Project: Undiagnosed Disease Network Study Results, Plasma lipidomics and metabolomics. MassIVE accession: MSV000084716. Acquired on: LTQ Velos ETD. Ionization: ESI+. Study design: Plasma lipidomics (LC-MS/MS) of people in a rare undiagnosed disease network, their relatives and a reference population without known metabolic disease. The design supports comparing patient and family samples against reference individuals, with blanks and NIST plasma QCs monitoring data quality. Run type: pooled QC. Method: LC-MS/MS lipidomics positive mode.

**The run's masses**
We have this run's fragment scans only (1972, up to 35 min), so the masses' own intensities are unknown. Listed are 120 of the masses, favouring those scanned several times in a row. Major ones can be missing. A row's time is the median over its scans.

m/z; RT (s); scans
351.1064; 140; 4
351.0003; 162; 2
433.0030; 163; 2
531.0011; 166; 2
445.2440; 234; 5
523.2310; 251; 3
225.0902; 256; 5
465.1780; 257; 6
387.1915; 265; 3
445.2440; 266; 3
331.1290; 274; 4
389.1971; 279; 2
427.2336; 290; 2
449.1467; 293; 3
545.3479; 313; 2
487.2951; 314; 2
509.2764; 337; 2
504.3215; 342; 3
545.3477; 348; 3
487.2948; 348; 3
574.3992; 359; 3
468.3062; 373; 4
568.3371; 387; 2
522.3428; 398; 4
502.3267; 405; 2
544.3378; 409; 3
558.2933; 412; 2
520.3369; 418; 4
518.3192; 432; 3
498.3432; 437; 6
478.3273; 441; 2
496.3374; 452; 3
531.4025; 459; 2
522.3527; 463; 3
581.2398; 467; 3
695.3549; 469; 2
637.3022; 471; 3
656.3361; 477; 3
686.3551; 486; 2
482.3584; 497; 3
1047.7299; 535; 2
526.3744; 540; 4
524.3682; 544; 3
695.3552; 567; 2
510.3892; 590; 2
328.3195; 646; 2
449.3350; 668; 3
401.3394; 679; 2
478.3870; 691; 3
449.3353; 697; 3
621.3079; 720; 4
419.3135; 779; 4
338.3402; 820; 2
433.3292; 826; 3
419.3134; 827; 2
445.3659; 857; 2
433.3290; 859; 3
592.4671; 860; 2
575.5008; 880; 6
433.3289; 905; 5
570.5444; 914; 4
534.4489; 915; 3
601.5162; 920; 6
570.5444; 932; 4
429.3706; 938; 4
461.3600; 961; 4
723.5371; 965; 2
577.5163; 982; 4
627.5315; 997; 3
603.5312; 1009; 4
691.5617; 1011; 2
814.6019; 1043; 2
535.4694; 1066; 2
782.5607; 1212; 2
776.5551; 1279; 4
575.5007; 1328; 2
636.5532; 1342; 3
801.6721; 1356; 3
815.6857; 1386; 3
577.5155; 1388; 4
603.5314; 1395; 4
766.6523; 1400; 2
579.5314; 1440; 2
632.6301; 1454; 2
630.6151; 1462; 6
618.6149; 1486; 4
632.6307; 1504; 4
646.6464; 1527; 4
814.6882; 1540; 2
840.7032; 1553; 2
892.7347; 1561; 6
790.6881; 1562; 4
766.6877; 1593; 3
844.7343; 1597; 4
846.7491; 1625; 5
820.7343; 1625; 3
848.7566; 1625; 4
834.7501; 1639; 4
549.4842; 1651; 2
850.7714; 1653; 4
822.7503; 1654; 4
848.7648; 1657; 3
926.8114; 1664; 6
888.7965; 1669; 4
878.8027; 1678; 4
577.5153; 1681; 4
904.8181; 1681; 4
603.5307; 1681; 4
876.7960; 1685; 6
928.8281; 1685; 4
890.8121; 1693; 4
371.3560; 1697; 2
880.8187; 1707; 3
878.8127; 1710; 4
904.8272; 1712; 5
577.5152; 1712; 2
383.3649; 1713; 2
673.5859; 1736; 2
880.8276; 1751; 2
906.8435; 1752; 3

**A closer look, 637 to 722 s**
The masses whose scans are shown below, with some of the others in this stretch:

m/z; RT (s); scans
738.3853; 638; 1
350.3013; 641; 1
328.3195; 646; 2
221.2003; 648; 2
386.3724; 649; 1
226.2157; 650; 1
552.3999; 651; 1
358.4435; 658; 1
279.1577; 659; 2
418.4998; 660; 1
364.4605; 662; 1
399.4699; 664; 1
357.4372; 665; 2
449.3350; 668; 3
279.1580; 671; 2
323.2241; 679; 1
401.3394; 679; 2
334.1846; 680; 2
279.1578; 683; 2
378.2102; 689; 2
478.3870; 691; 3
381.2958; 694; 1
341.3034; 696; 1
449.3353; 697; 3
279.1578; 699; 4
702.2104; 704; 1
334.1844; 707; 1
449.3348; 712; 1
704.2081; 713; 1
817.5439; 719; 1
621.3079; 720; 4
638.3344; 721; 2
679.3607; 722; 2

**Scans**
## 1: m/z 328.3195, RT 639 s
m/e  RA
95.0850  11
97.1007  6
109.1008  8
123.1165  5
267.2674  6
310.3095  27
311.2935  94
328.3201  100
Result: [M+H]+ of C20H41NO2; probably NAE 18:0, CCCCCCCCCCCCCCCCCC(=O)NCCO or a near isomer. Confidence 0.70. Class: Organonitrogen compounds.
Peak assignments: m/z 95.0850 C7H11+ | m/z 97.1007 C7H13+ | m/z 109.1008 C8H13+ | m/z 123.1165 C9H15+ | m/z 267.2674 C18H35O+ (C2H7NO lost) | m/z 310.3095 C20H40NO+ (H2O lost) | m/z 311.2935 C20H39O2+ (NH3 lost) | m/z 328.3201 C20H42NO2+ (precursor)

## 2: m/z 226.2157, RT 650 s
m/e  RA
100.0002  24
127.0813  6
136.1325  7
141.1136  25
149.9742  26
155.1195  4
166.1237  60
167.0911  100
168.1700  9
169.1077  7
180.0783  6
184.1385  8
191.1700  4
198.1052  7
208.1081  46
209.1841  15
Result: Formula: undetermined. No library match.

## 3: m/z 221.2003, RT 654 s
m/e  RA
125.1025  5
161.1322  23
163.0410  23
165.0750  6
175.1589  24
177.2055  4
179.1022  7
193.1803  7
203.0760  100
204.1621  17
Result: Losses from the precursor: C2H6O to 175.1589. Small ions: 161.1322 C12H17+. Formula: undetermined. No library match.

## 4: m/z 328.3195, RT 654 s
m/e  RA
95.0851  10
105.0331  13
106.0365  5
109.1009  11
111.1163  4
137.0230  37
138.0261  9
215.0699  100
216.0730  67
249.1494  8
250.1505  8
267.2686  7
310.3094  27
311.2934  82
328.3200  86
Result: [M+H]+ of C20H41NO2; probably NAE 18:0, CCCCCCCCCCCCCCCCCC(=O)NCCO or a near isomer.

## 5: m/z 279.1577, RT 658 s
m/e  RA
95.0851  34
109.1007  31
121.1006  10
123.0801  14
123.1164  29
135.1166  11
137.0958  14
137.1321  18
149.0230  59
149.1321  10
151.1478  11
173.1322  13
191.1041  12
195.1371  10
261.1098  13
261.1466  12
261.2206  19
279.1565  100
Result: C16H23O4+; most likely C16H22O4 as [M+H]+. No structure assigned. Confidence 0.91. Class: Benzene and substituted derivatives.
Peak assignments: m/z 95.0851 C7H11+ | m/z 109.1007 C8H13+ | m/z 121.1006 C9H13+ | m/z 123.0801 C8H11O+ | m/z 123.1164 C9H15+ | m/z 135.1166 C10H15+ | m/z 137.0958 C9H13O+ | m/z 137.1321 C10H17+ | m/z 149.0230 C8H5O3+ | m/z 149.1321 C11H17+ | m/z 151.1478 C11H19+ | m/z 173.1322 C13H17+ | m/z 195.1371 C12H19O2+ (C4H4O2 lost) | m/z 279.1565 C16H23O4+ (precursor)

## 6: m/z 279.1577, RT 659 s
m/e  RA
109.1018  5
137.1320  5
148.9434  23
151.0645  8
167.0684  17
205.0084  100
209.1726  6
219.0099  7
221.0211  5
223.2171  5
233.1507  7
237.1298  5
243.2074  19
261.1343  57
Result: Tentative composition C16H23O4+. Some main peaks are unassigned, so the spectrum may be mixed.

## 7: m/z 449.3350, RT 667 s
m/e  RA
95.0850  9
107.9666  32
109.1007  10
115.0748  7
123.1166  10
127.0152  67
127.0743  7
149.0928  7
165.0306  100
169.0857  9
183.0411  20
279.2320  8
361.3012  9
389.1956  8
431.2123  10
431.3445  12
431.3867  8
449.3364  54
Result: Tentative composition C26H45N2O4+. This scan alone may not settle the call.

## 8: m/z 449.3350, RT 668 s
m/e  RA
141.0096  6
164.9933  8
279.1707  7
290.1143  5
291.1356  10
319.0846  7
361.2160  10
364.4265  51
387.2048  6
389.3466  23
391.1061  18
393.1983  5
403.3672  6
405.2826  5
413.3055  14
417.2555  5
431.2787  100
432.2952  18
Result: Tentative composition C26H45N2O4+. This scan alone may not settle the call. Some main peaks are unassigned, so the spectrum may be mixed.

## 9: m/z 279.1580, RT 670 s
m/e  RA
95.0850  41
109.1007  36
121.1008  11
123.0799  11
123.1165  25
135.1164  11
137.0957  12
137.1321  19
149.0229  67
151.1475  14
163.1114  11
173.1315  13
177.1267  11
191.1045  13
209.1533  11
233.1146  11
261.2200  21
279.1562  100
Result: C16H23O4+; most likely C16H22O4 as [M+H]+. No structure assigned. Confidence 0.94. Class: Benzene and substituted derivatives.
Peak assignments: m/z 95.0850 C7H11+ | m/z 109.1007 C8H13+ | m/z 121.1008 C9H13+ | m/z 123.0799 C8H11O+ | m/z 123.1165 C9H15+ | m/z 135.1164 C10H15+ | m/z 137.0957 C9H13O+ | m/z 137.1321 C10H17+ | m/z 149.0229 C8H5O3+ | m/z 151.1475 C11H19+ | m/z 163.1114 C11H15O+ | m/z 173.1315 C13H17+ | m/z 177.1267 C12H17O+ | m/z 209.1533 C13H21O2+ (C3H2O2 lost) | m/z 279.1562 C16H23O4+ (precursor)

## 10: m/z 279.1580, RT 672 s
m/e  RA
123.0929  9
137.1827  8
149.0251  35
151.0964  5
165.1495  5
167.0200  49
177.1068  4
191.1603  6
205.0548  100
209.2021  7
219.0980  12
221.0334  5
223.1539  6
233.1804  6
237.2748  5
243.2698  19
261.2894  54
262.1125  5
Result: Composition C16H23O4+; not identified further. This scan alone may not settle the call. Some main peaks are unassigned, so the spectrum may be mixed.

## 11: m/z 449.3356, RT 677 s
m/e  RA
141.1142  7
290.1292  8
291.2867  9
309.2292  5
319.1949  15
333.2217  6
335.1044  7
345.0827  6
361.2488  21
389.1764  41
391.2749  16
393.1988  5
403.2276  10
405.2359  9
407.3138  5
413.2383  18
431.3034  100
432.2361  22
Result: Tentative composition C26H45N2O4+. This scan alone may not settle the call. Confidence 0.81.
Peak assignments: m/z 361.2488 C21H33N2O3+ (C5H12O lost) | m/z 407.3138 C25H43O4+ (CH2N2 lost) | m/z 431.3034 C26H41NO4+•

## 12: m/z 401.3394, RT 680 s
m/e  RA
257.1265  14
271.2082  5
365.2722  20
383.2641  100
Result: Composition C27H45O2+; not identified further. This scan alone may not settle the call. Some main peaks are unassigned, so the spectrum may be mixed.

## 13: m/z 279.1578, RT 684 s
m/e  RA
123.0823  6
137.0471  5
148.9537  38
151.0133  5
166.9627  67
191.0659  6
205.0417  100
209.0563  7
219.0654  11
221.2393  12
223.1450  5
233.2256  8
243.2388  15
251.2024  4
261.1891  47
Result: Composition C16H23O4+; not identified further. This scan alone may not settle the call. Some main peaks are unassigned, so the spectrum may be mixed.

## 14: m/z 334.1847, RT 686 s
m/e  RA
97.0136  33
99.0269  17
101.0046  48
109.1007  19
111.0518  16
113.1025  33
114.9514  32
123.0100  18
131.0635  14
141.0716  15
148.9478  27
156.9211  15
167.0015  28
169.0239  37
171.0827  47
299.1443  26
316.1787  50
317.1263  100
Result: Small ions: 109.1007 C8H13+. Formula: undetermined. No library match.

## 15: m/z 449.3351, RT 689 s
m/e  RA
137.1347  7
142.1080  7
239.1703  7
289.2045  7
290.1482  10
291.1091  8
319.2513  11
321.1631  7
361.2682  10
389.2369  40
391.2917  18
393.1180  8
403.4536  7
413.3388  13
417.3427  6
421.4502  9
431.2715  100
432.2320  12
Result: Tentative composition C26H45N2O4+. This scan alone may not settle the call. Some main peaks are unassigned, so the spectrum may be mixed.

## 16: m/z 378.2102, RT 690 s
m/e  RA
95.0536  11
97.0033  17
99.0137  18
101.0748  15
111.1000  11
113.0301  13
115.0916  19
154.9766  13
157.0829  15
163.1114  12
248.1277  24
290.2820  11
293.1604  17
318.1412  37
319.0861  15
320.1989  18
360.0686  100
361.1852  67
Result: Losses from the precursor: NH3 to 361.1852. Small ions: 163.1114 C11H15O+. Formula: undetermined. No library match.

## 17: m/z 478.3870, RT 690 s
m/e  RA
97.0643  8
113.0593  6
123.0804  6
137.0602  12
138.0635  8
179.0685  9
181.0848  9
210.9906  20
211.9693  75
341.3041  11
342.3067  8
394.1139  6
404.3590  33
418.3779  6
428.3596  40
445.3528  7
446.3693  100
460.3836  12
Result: Tentative composition C29H52NO4+. This scan alone may not settle the call. Some main peaks are unassigned, so the spectrum may be mixed.

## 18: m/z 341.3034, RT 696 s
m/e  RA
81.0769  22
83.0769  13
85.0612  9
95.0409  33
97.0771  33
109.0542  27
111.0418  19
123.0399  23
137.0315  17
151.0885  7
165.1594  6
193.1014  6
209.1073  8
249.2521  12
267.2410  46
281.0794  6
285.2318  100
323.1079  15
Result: Tentative composition C21H41O3+. This scan alone may not settle the call. Some main peaks are unassigned, so the spectrum may be mixed.

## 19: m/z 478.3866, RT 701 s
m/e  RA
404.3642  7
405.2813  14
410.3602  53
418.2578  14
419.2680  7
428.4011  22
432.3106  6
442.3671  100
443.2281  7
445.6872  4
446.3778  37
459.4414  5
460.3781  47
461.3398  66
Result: Composition C29H52NO4+; not identified further. Confidence 0.92.
Peak assignments: m/z 410.3602 C25H48NO3+ (C4H4O lost) | m/z 442.3671 C29H48NO2+ (2 H2O lost) | m/z 460.3781 C29H50NO3+ (H2O lost)

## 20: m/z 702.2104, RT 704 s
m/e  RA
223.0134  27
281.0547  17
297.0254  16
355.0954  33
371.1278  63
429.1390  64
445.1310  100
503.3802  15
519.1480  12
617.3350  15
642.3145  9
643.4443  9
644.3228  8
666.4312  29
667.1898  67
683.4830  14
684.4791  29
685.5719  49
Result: Likely siloxane background ion. This scan alone may not settle the call. Confidence 0.93.

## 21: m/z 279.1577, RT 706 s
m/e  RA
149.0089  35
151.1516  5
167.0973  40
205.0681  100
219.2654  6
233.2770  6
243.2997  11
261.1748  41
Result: Composition C16H23O4+; not identified further. This scan alone may not settle the call. Some main peaks are unassigned, so the spectrum may be mixed.

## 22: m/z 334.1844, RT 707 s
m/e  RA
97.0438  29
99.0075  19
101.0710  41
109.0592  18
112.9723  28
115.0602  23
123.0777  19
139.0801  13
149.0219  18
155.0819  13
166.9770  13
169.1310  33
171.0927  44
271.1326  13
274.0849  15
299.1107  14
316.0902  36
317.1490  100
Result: Small ions: 101.0710 C4H9N2O+, 99.0075 C4H3O3+. Formula: undetermined. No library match.

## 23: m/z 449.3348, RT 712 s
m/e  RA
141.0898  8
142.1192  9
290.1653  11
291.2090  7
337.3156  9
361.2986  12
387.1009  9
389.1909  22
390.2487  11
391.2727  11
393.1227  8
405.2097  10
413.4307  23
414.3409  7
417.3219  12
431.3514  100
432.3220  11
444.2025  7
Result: Tentative composition C26H45N2O4+. This scan alone may not settle the call. Some main peaks are unassigned, so the spectrum may be mixed.

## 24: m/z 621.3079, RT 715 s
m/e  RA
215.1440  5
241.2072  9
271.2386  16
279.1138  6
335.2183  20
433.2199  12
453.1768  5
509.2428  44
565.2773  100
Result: Composition C33H51O7P2+; not identified further. This scan alone may not settle the call. Some main peaks are unassigned, so the spectrum may be mixed.

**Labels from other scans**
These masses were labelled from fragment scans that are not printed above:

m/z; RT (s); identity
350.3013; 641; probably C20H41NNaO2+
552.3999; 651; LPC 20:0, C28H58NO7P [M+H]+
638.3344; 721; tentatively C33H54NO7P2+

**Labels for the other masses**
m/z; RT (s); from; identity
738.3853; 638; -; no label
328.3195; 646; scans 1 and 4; likely NAE 18:0 or an isomer, C20H41NO2 [M+H]+
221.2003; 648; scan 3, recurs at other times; no label (perhaps background, or a peak's tail)
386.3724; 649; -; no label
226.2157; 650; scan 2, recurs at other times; no label (perhaps background, or a peak's tail)
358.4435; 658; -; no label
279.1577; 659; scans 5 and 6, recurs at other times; probably C16H22O4 [M+H]+ (perhaps background, or a peak's tail)
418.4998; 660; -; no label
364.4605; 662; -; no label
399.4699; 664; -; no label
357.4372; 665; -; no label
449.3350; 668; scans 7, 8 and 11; tentatively C26H45N2O4+
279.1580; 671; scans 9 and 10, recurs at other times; probably C16H22O4 [M+H]+ (perhaps background, or a peak's tail)
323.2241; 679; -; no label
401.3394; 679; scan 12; probably C27H45O2+ (the spectrum may be mixed)
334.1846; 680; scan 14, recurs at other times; no label (perhaps background, or a peak's tail)
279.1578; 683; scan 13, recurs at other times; probably C16H23O4+ (the spectrum may be mixed) (perhaps background, or a peak's tail)
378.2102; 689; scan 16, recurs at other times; no label (perhaps background, or a peak's tail)
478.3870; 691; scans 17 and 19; tentatively C29H52NO4+ (the spectrum may be mixed)
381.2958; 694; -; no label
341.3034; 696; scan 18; tentatively C21H41O3+ (the spectrum may be mixed)
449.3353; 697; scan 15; tentatively C26H45N2O4+ (the spectrum may be mixed)
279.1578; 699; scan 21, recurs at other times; probably C16H23O4+ (the spectrum may be mixed) (perhaps background, or a peak's tail)
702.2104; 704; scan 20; probably a siloxane background ion
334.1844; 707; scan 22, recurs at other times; no label (perhaps background, or a peak's tail)
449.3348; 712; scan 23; tentatively C26H45N2O4+ (the spectrum may be mixed)
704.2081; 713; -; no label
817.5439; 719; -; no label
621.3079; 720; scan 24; probably C33H51O7P2+ (the spectrum may be mixed)
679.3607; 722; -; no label